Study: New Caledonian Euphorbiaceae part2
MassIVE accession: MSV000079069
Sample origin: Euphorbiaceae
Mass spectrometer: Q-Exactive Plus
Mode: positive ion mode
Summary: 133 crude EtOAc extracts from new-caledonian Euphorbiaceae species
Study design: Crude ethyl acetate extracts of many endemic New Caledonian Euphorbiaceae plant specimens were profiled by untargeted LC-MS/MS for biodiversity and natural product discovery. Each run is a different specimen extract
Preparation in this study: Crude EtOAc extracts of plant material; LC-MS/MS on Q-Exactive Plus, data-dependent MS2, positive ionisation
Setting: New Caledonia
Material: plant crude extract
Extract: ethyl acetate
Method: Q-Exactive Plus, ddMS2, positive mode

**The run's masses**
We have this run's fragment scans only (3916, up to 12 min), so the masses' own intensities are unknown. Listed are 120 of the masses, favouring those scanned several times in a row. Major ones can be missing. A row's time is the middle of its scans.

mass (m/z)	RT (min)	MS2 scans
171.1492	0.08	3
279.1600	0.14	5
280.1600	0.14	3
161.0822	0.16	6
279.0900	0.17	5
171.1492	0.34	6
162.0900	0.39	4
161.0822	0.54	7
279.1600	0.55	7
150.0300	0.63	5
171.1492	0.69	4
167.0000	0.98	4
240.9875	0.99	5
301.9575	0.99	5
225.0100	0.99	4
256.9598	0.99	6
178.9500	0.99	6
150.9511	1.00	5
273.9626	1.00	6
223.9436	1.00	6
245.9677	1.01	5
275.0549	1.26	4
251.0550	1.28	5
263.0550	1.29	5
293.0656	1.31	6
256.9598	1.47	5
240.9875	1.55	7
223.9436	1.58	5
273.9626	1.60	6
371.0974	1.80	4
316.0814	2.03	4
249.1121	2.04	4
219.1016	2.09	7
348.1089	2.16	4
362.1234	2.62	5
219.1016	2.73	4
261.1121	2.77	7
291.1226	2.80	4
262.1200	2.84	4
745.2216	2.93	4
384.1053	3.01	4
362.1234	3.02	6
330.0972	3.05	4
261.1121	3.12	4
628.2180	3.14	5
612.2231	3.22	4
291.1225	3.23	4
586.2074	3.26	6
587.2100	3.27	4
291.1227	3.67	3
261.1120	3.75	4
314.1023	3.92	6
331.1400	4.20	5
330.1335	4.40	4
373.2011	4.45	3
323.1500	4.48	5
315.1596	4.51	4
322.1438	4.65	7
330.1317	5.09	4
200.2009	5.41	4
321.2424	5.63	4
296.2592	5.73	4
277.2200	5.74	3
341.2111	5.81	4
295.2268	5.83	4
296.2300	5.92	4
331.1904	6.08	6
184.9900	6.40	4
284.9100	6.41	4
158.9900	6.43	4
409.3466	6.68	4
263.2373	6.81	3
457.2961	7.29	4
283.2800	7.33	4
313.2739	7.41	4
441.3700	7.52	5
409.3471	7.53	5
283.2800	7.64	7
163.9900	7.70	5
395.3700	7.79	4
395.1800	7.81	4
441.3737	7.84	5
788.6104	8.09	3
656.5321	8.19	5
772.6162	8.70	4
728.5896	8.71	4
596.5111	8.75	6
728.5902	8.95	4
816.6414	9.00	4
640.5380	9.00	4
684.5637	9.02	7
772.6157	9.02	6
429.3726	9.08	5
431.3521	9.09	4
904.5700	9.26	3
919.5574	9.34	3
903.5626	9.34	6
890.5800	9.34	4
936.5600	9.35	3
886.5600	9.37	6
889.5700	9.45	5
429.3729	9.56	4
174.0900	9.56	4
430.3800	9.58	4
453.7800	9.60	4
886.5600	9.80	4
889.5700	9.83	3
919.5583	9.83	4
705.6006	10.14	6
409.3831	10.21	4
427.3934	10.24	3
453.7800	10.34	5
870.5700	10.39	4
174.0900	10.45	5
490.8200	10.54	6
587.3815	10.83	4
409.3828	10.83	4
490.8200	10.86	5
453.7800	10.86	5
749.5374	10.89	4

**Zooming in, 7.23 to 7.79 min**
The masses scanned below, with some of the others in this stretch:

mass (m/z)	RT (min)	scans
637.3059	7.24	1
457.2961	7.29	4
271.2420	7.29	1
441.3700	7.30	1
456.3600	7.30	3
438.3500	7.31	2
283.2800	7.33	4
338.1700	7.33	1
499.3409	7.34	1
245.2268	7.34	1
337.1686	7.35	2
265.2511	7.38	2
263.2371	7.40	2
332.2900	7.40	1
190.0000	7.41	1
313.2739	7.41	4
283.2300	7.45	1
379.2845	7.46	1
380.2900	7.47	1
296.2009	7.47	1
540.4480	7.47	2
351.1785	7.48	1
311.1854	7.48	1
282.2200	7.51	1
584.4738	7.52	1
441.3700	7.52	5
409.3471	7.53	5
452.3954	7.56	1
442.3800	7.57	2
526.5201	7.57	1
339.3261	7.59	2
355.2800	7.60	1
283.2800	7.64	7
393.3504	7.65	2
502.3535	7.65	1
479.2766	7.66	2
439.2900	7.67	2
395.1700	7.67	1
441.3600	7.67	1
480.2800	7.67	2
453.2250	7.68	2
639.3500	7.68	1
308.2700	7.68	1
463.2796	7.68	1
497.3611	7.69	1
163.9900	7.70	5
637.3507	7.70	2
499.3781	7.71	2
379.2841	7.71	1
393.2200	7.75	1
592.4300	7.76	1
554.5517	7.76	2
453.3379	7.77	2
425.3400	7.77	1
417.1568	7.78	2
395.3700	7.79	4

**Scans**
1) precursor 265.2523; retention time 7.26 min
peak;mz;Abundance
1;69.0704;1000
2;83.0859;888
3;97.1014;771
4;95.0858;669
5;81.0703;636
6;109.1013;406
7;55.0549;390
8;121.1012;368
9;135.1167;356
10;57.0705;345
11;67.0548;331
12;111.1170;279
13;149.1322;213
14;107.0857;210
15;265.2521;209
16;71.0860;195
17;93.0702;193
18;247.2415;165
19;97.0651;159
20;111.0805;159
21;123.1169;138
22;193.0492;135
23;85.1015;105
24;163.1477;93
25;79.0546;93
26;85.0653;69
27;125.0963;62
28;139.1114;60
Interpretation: FA 18:1, C18H34O2, [M+H-H2O]+ (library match). Belongs to fatty acid.
Peak formulas, by exact mass:
55.0549 C4H7+
57.0705 C4H9+
67.0548 C5H7+
69.0704 C5H9+
71.0860 C5H11+
79.0546 C6H7+
81.0703 C6H9+
83.0859 C6H11+
85.0653 C5H9O+
85.1015 C6H13+
93.0702 C7H9+
95.0858 C7H11+
97.0651 C6H9O+
97.1014 C7H13+
107.0857 C8H11+
109.1013 C8H13+
111.0805 C7H11O+
111.1170 C8H15+
121.1012 C9H13+
123.1169 C9H15+
125.0963 C8H13O+
135.1167 C10H15+
139.1114 C9H15O+
149.1322 C11H17+
163.1477 C12H19+
247.2415 C18H31+ (H2O lost)
265.2521 precursor

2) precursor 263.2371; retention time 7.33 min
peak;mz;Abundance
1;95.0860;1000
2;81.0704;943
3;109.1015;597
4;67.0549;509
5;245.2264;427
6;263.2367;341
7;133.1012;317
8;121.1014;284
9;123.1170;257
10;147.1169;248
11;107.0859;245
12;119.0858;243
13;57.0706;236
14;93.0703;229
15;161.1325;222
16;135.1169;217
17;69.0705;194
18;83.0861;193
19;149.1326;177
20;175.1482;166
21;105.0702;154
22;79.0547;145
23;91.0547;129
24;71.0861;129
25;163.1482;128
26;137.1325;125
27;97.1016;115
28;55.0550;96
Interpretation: [M+H-H2O]+ of FA 18:2, C18H32O2; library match, given at the level the spectrum supports. The chain is known only by its carbons and double bonds.
Peak formulas, by exact mass:
79.0547 C6H7+
81.0704 C6H9+
83.0861 C6H11+
91.0547 C7H7+
93.0703 C7H9+
95.0860 C7H11+
97.1016 C7H13+
105.0702 C8H9+
107.0859 C8H11+
109.1015 C8H13+
119.0858 C9H11+
121.1014 C9H13+
123.1170 C9H15+
133.1012 C10H13+
135.1169 C10H15+
137.1325 C10H17+
147.1169 C11H15+
149.1326 C11H17+
161.1325 C12H17+
163.1482 C12H19+
175.1482 C13H19+ (C5H12O lost)
245.2264 C18H29+ (H2O lost)
263.2367 precursor

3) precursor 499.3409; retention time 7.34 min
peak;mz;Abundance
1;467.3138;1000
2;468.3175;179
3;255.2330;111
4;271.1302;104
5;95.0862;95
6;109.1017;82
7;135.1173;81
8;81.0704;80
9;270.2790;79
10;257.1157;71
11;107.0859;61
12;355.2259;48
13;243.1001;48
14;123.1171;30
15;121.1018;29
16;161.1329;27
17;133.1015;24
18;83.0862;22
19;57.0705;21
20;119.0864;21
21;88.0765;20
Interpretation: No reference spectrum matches. No formula scored well. By mass alone: 135.1173 C10H15+, 109.1017 C8H13+, 107.0859 C8H11+, 95.0862 C7H11+, 81.0704 C6H9+.

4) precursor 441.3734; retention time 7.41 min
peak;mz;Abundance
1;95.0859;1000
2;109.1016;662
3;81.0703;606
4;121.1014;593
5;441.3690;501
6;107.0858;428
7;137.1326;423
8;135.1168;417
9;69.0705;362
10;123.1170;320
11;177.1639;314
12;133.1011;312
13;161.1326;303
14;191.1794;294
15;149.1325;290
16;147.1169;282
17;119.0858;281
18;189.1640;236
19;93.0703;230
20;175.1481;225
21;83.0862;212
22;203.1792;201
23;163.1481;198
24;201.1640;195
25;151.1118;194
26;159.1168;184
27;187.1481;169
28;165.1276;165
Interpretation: [M+H]+, C30H48O2, CC(C)(O)C1CCC2(C)C1CCC1(C)C2CCC2C3(C)C(=O)C=CC(C)(C)C3CCC21C, 22-Hydoxy-2-hopen-1-one [level 2].
Peak formulas, by exact mass:
69.0705 C5H9+
81.0703 C6H9+
83.0862 C6H11+
93.0703 C7H9+
95.0859 C7H11+
107.0858 C8H11+
109.1016 C8H13+
119.0858 C9H11+
121.1014 C9H13+
123.1170 C9H15+
133.1011 C10H13+
135.1168 C10H15+
137.1326 C10H17+
147.1169 C11H15+
149.1325 C11H17+
151.1118 C10H15O+
159.1168 C12H15+
161.1326 C12H17+
163.1481 C12H19+
175.1481 C13H19+
177.1639 C13H21+
187.1481 C14H19+
189.1640 C14H21+
191.1794 C14H23+
201.1640 C15H21+
203.1792 C15H23+
441.3690 precursor

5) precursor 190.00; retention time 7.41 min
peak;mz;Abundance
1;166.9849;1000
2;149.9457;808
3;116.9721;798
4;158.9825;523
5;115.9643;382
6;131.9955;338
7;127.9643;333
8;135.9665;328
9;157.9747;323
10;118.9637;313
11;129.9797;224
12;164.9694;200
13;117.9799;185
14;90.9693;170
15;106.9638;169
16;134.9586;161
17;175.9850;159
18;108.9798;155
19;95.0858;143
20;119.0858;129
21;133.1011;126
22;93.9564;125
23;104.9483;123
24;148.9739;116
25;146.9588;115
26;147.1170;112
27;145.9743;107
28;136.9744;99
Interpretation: Likely inorganic or metal-containing ion.

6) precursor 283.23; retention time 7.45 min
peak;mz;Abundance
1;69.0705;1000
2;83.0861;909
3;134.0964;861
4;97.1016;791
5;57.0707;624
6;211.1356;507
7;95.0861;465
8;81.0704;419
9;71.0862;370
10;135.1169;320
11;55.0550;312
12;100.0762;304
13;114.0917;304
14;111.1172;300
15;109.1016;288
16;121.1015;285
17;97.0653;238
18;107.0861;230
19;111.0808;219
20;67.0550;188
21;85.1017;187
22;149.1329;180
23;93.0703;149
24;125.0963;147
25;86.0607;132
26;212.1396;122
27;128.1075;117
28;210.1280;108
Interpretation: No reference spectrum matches. No formula scored well. By mass alone: 83.0861 C6H11+, 81.0704 C6H9+, 71.0862 C5H11+, 69.0705 C5H9+, 67.0550 C5H7+.

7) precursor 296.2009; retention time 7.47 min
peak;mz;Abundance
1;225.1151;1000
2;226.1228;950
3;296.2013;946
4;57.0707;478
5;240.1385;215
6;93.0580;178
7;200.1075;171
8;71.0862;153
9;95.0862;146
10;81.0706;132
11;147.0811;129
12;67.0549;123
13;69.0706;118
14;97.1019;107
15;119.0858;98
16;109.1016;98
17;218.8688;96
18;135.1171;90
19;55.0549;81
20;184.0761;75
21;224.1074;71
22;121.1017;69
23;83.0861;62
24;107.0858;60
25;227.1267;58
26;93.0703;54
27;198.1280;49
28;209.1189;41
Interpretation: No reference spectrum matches. No formula scored well. By mass alone: 135.1171 C10H15+, 121.1017 C9H13+, 119.0858 C9H11+, 109.1016 C8H13+, 107.0858 C8H11+, 97.1019 C7H13+, 95.0862 C7H11+, 93.0703 C7H9+, 83.0861 C6H11+, 81.0706 C6H9+, 71.0862 C5H11+, 69.0706 C5H9+, 67.0549 C5H7+, 55.0549 C4H7+.

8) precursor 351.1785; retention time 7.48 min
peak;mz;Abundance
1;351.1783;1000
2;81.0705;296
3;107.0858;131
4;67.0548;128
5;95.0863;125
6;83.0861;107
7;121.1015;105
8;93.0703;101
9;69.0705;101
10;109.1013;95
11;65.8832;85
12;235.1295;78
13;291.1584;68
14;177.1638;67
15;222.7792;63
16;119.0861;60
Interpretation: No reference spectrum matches. No formula scored well. By mass alone: 121.1015 C9H13+, 119.0861 C9H11+, 109.1013 C8H13+, 107.0858 C8H11+, 93.0703 C7H9+, 83.0861 C6H11+, 81.0705 C6H9+, 69.0705 C5H9+, 67.0548 C5H7+.

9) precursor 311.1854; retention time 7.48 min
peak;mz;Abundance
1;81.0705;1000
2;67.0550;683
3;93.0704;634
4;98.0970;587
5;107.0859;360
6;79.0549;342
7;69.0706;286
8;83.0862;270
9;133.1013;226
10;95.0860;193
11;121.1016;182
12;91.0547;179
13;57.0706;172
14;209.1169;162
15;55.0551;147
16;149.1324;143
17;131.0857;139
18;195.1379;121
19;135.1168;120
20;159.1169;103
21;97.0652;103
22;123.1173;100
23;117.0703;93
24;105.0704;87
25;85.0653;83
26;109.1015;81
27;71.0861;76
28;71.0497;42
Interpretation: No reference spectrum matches. No formula scored well. By mass alone: 159.1169 C12H15+, 149.1324 C11H17+, 135.1168 C10H15+, 133.1013 C10H13+, 131.0857 C10H11+, 123.1173 C9H15+, 121.1016 C9H13+, 117.0703 C9H9+, 109.1015 C8H13+, 107.0859 C8H11+, 105.0704 C8H9+, 98.0970 C6H12N+, 97.0652 C6H9O+, 95.0860 C7H11+, 93.0704 C7H9+, 91.0547 C7H7+, 85.0653 C5H9O+, 83.0862 C6H11+, 81.0705 C6H9+, 79.0549 C6H7+, 71.0861 C5H11+, 69.0706 C5H9+, 67.0550 C5H7+, 57.0706 C4H9+.

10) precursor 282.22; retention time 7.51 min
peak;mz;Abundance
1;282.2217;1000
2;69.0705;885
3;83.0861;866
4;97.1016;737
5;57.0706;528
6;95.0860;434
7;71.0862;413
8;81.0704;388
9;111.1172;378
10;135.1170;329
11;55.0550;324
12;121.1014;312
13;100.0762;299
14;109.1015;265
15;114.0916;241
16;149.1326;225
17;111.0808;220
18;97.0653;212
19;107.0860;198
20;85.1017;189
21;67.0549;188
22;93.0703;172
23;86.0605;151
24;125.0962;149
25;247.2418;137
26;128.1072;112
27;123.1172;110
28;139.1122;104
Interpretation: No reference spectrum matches. No formula scored well. By mass alone: 149.1326 C11H17+, 139.1122 C9H15O+, 135.1170 C10H15+, 123.1172 C9H15+, 121.1014 C9H13+, 111.1172 C8H15+, 109.1015 C8H13+, 107.0860 C8H11+, 100.0762 C5H10NO+, 97.1016 C7H13+, 97.0653 C6H9O+, 95.0860 C7H11+, 93.0703 C7H9+, 86.0605 C4H8NO+, 85.1017 C6H13+, 83.0861 C6H11+, 81.0704 C6H9+, 71.0862 C5H11+, 69.0705 C5H9+, 67.0549 C5H7+.

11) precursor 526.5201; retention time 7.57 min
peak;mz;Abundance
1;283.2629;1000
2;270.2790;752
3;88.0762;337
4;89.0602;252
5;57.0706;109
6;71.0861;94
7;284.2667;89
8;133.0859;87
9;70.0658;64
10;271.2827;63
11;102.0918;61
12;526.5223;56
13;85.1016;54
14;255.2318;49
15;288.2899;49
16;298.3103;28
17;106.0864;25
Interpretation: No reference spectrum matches. No formula scored well. By mass alone: 133.0859 C6H13O3+, 102.0918 C5H12NO+, 89.0602 C4H9O2+, 88.0762 C4H10NO+, 85.1016 C6H13+, 71.0861 C5H11+, 70.0658 C4H8N+, 57.0706 C4H9+.

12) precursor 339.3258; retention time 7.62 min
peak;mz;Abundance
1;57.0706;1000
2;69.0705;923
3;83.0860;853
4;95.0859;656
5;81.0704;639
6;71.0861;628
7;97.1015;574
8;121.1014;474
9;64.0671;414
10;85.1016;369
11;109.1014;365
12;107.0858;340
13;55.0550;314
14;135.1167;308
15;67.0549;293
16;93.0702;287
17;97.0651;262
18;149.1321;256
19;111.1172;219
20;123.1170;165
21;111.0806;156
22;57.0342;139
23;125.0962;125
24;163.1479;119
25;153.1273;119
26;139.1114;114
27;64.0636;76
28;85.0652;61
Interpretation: Lipid FA 22:1 (C22H42O2, [M+H]+), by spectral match.
Peak formulas, by exact mass:
55.0550 C4H7+
57.0342 C3H5O+
57.0706 C4H9+
67.0549 C5H7+
69.0705 C5H9+
71.0861 C5H11+
81.0704 C6H9+
83.0860 C6H11+
85.0652 C5H9O+
85.1016 C6H13+
93.0702 C7H9+
95.0859 C7H11+
97.0651 C6H9O+
97.1015 C7H13+
107.0858 C8H11+
109.1014 C8H13+
111.0806 C7H11O+
111.1172 C8H15+
121.1014 C9H13+
123.1170 C9H15+
125.0962 C8H13O+
135.1167 C10H15+
139.1114 C9H15O+
149.1321 C11H17+
163.1479 C12H19+

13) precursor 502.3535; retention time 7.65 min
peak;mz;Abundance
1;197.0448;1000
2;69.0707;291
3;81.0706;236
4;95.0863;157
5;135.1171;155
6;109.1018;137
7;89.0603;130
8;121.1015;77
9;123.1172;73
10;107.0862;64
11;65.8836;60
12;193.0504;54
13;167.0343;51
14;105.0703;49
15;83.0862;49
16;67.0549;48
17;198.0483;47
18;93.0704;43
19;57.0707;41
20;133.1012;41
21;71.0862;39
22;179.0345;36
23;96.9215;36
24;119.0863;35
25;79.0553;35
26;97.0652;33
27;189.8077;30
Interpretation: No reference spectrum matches. No formula scored well. By mass alone: 135.1171 C10H15+, 123.1172 C9H15+, 121.1015 C9H13+, 109.1018 C8H13+, 107.0862 C8H11+, 95.0863 C7H11+, 89.0603 C4H9O2+, 81.0706 C6H9+.

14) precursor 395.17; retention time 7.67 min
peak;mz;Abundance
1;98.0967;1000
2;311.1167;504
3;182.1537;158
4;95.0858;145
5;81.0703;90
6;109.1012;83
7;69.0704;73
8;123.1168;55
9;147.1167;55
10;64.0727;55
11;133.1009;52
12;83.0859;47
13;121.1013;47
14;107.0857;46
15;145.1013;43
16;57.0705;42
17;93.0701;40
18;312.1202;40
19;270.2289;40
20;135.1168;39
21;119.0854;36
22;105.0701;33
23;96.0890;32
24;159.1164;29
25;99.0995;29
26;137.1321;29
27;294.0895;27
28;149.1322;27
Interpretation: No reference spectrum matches. No formula scored well. By mass alone: 147.1167 C11H15+, 133.1009 C10H13+, 123.1168 C9H15+, 109.1012 C8H13+, 98.0967 C6H12N+, 95.0858 C7H11+, 81.0703 C6H9+, 69.0704 C5H9+.

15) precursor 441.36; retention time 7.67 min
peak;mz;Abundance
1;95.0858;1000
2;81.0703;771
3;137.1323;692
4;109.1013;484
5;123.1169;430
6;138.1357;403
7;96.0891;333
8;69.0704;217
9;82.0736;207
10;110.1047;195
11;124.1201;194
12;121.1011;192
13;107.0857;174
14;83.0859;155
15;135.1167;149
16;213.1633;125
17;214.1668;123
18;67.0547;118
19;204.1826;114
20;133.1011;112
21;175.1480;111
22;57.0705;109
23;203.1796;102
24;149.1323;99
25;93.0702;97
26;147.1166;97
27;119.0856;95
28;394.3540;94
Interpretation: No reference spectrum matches. No formula scored well. By mass alone: 149.1323 C11H17+, 147.1166 C11H15+, 137.1323 C10H17+, 135.1167 C10H15+, 133.1011 C10H13+, 123.1169 C9H15+, 121.1011 C9H13+, 119.0856 C9H11+, 109.1013 C8H13+, 107.0857 C8H11+, 95.0858 C7H11+, 93.0702 C7H9+, 83.0859 C6H11+, 81.0703 C6H9+, 69.0704 C5H9+, 67.0547 C5H7+, 57.0705 C4H9+.

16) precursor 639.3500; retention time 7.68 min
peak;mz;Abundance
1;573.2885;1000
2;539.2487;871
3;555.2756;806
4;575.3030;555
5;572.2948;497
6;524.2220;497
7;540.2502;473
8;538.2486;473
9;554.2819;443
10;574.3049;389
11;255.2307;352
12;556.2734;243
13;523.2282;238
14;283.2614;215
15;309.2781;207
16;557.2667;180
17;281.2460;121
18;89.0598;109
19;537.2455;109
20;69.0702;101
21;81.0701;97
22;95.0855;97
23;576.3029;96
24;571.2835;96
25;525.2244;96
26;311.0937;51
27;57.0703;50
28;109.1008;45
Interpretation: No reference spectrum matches. No formula scored well. By mass alone: 95.0855 C7H11+, 89.0598 C4H9O2+, 81.0701 C6H9+, 69.0702 C5H9+.

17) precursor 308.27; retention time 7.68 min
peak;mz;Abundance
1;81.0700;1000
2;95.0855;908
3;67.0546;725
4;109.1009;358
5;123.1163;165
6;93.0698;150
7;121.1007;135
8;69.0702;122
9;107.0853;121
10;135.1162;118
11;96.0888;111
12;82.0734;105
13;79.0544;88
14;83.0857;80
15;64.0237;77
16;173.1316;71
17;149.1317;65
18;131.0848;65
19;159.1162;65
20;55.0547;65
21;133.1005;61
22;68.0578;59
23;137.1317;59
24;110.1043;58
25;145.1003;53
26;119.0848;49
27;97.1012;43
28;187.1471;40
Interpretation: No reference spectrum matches. No formula scored well. By mass alone: 109.1009 C8H13+, 107.0853 C8H11+, 95.0855 C7H11+, 93.0698 C7H9+, 83.0857 C6H11+, 81.0700 C6H9+, 79.0544 C6H7+, 69.0702 C5H9+, 67.0546 C5H7+, 55.0547 C4H7+.

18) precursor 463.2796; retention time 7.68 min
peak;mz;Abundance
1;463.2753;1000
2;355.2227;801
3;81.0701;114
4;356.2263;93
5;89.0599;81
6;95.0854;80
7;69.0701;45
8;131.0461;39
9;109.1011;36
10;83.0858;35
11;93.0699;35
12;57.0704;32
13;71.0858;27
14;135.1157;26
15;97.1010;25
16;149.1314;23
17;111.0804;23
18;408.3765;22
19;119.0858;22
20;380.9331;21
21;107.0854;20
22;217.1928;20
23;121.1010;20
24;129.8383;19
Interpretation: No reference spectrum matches. No formula scored well. By mass alone: 95.0854 C7H11+, 89.0599 C4H9O2+, 81.0701 C6H9+, 69.0701 C5H9+.

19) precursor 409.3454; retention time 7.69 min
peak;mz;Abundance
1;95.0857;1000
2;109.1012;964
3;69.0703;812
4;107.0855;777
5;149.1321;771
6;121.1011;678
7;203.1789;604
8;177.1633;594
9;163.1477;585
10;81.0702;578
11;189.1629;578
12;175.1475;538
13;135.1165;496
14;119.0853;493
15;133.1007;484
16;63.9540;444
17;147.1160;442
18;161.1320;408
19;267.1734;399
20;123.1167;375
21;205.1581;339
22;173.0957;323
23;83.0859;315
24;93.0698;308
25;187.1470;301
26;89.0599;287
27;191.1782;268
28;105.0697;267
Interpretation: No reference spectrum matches. No formula scored well. By mass alone: 149.1321 C11H17+, 135.1165 C10H15+, 123.1167 C9H15+, 121.1011 C9H13+, 119.0853 C9H11+, 109.1012 C8H13+, 107.0855 C8H11+, 105.0697 C8H9+, 95.0857 C7H11+, 93.0698 C7H9+, 89.0599 C4H9O2+, 83.0859 C6H11+, 81.0702 C6H9+, 69.0703 C5H9+.

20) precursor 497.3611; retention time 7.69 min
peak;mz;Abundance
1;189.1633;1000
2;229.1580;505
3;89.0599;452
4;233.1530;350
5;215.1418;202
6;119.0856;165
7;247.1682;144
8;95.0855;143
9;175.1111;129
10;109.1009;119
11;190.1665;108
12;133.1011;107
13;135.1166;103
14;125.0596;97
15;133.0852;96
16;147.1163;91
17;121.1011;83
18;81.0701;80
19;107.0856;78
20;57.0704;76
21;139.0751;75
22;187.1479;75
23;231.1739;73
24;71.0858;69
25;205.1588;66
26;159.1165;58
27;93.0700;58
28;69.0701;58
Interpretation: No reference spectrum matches. No formula scored well. By mass alone: 135.1166 C10H15+, 133.1011 C10H13+, 125.0596 C7H9O2+, 121.1011 C9H13+, 119.0856 C9H11+, 109.1009 C8H13+, 107.0856 C8H11+, 95.0855 C7H11+, 93.0700 C7H9+, 89.0599 C4H9O2+, 81.0701 C6H9+, 71.0858 C5H11+, 69.0701 C5H9+, 57.0704 C4H9+.

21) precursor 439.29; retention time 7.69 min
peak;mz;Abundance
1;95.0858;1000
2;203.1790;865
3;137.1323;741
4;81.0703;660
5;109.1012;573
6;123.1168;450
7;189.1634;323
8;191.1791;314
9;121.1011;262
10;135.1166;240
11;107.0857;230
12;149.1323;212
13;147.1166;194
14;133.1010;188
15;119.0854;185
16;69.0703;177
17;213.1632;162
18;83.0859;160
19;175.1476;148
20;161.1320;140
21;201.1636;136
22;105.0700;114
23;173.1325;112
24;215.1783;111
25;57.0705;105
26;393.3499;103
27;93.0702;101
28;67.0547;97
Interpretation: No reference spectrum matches. No formula scored well. By mass alone: 173.1325 C13H17+, 149.1323 C11H17+, 147.1166 C11H15+, 137.1323 C10H17+, 135.1166 C10H15+, 133.1010 C10H13+, 123.1168 C9H15+, 121.1011 C9H13+, 119.0854 C9H11+, 109.1012 C8H13+, 107.0857 C8H11+, 105.0700 C8H9+, 95.0858 C7H11+, 93.0702 C7H9+, 83.0859 C6H11+, 81.0703 C6H9+, 69.0703 C5H9+, 67.0547 C5H7+, 57.0705 C4H9+.

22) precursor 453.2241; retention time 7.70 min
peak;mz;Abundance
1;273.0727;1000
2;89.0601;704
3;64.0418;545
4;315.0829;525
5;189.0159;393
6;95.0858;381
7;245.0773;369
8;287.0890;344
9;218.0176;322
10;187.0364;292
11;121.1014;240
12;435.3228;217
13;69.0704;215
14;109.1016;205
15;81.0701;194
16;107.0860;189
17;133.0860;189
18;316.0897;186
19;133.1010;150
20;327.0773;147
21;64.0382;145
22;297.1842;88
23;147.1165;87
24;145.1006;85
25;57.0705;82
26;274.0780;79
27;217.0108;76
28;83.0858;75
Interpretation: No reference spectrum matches. No formula scored well. By mass alone: 147.1165 C11H15+, 133.1010 C10H13+, 133.0860 C6H13O3+, 121.1014 C9H13+, 109.1016 C8H13+, 107.0860 C8H11+, 95.0858 C7H11+, 89.0601 C4H9O2+, 83.0858 C6H11+, 81.0701 C6H9+, 69.0704 C5H9+, 57.0705 C4H9+.

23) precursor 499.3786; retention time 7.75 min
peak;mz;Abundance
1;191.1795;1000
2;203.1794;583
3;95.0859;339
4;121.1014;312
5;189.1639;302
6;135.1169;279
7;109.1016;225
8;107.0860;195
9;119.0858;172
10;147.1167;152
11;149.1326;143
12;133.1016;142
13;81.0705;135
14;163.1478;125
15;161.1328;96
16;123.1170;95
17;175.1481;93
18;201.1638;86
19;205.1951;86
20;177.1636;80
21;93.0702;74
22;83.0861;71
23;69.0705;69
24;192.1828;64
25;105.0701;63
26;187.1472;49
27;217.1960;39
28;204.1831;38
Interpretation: Level 2: Ursolic acid 3-acetate | C32H50O4 | [M+H]+ | CC(=O)OC1CCC2(C)C(CCC3(C)C2CC=C2C4C(C)C(C)CCC4(C(=O)O)CCC23C)C1(C)C The isomer Oleanolic acid 3-acetate (CC(=O)OC1CCC2(C)C(CCC3(C)C2CC=C2C4CC(C)(C)CCC4(C(=O)O)CCC23C)C1(C)C) fits about as well. Compound class: Prenol lipids.
Peak formulas, by exact mass:
69.0705 C5H9+
81.0705 C6H9+
83.0861 C6H11+
93.0702 C7H9+
95.0859 C7H11+
105.0701 C8H9+
107.0860 C8H11+
109.1016 C8H13+
119.0858 C9H11+
121.1014 C9H13+
123.1170 C9H15+
133.1016 C10H13+
135.1169 C10H15+
147.1167 C11H15+
149.1326 C11H17+
161.1328 C12H17+
163.1478 C12H19+
175.1481 C13H19+
177.1636 C13H21+
189.1639 C14H21+
191.1795 C14H23+
201.1638 C15H21+
203.1794 C15H23+
205.1951 C15H25+
217.1960 C16H25+

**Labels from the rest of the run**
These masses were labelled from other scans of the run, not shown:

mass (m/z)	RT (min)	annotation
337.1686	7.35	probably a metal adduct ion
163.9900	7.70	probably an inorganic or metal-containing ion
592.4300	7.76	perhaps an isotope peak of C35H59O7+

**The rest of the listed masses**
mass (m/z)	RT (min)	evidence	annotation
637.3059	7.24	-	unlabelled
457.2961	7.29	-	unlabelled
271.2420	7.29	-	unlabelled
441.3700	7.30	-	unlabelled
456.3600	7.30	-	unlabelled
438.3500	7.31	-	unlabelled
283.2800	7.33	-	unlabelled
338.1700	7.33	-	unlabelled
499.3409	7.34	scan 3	unlabelled
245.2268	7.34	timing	probably [M+H-2H2O]+ of the molecule that gives 263.2371 (putatively FA 18:2)
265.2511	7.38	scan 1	putatively FA 18:1, C18H34O2 [M+H-H2O]+
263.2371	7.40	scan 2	putatively FA 18:2, C18H32O2 [M+H-H2O]+
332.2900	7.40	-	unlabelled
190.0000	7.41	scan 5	probably an inorganic or metal-containing ion
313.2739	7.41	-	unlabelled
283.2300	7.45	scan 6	unlabelled
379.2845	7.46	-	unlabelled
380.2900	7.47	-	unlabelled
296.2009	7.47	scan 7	unlabelled
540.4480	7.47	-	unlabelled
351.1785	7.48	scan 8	unlabelled
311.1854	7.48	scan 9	unlabelled
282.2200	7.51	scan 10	unlabelled
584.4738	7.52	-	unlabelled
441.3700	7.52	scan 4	putatively 22-Hydoxy-2-hopen-1-one, C30H48O2 [M+H]+
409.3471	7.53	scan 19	unlabelled
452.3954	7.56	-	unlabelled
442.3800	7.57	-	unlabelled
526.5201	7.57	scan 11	unlabelled
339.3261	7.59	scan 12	putatively FA 22:1, C22H42O2 [M+H]+
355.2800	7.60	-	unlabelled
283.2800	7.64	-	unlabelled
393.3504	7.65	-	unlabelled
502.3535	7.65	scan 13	unlabelled
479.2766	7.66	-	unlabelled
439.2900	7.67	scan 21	unlabelled
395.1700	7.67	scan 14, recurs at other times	unlabelled (perhaps background, or a peak's tail)
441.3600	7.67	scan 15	unlabelled
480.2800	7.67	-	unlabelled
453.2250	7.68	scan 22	unlabelled
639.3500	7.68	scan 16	unlabelled
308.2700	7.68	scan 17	unlabelled
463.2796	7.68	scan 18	unlabelled
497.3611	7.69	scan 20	unlabelled
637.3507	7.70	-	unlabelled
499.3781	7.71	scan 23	putatively Ursolic acid 3-acetate or an isomer, C32H50O4 [M+H]+
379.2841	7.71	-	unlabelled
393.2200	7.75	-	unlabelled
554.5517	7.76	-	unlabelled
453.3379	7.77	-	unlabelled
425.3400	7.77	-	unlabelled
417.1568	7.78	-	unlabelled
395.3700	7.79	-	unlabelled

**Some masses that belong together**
- At 7.40 min, 2 masses probably come from one molecule, putatively FA 18:2 (C18H32O2): 263.2371 [M+H-H2O]+ and 245.2268 [M+H-2H2O]+.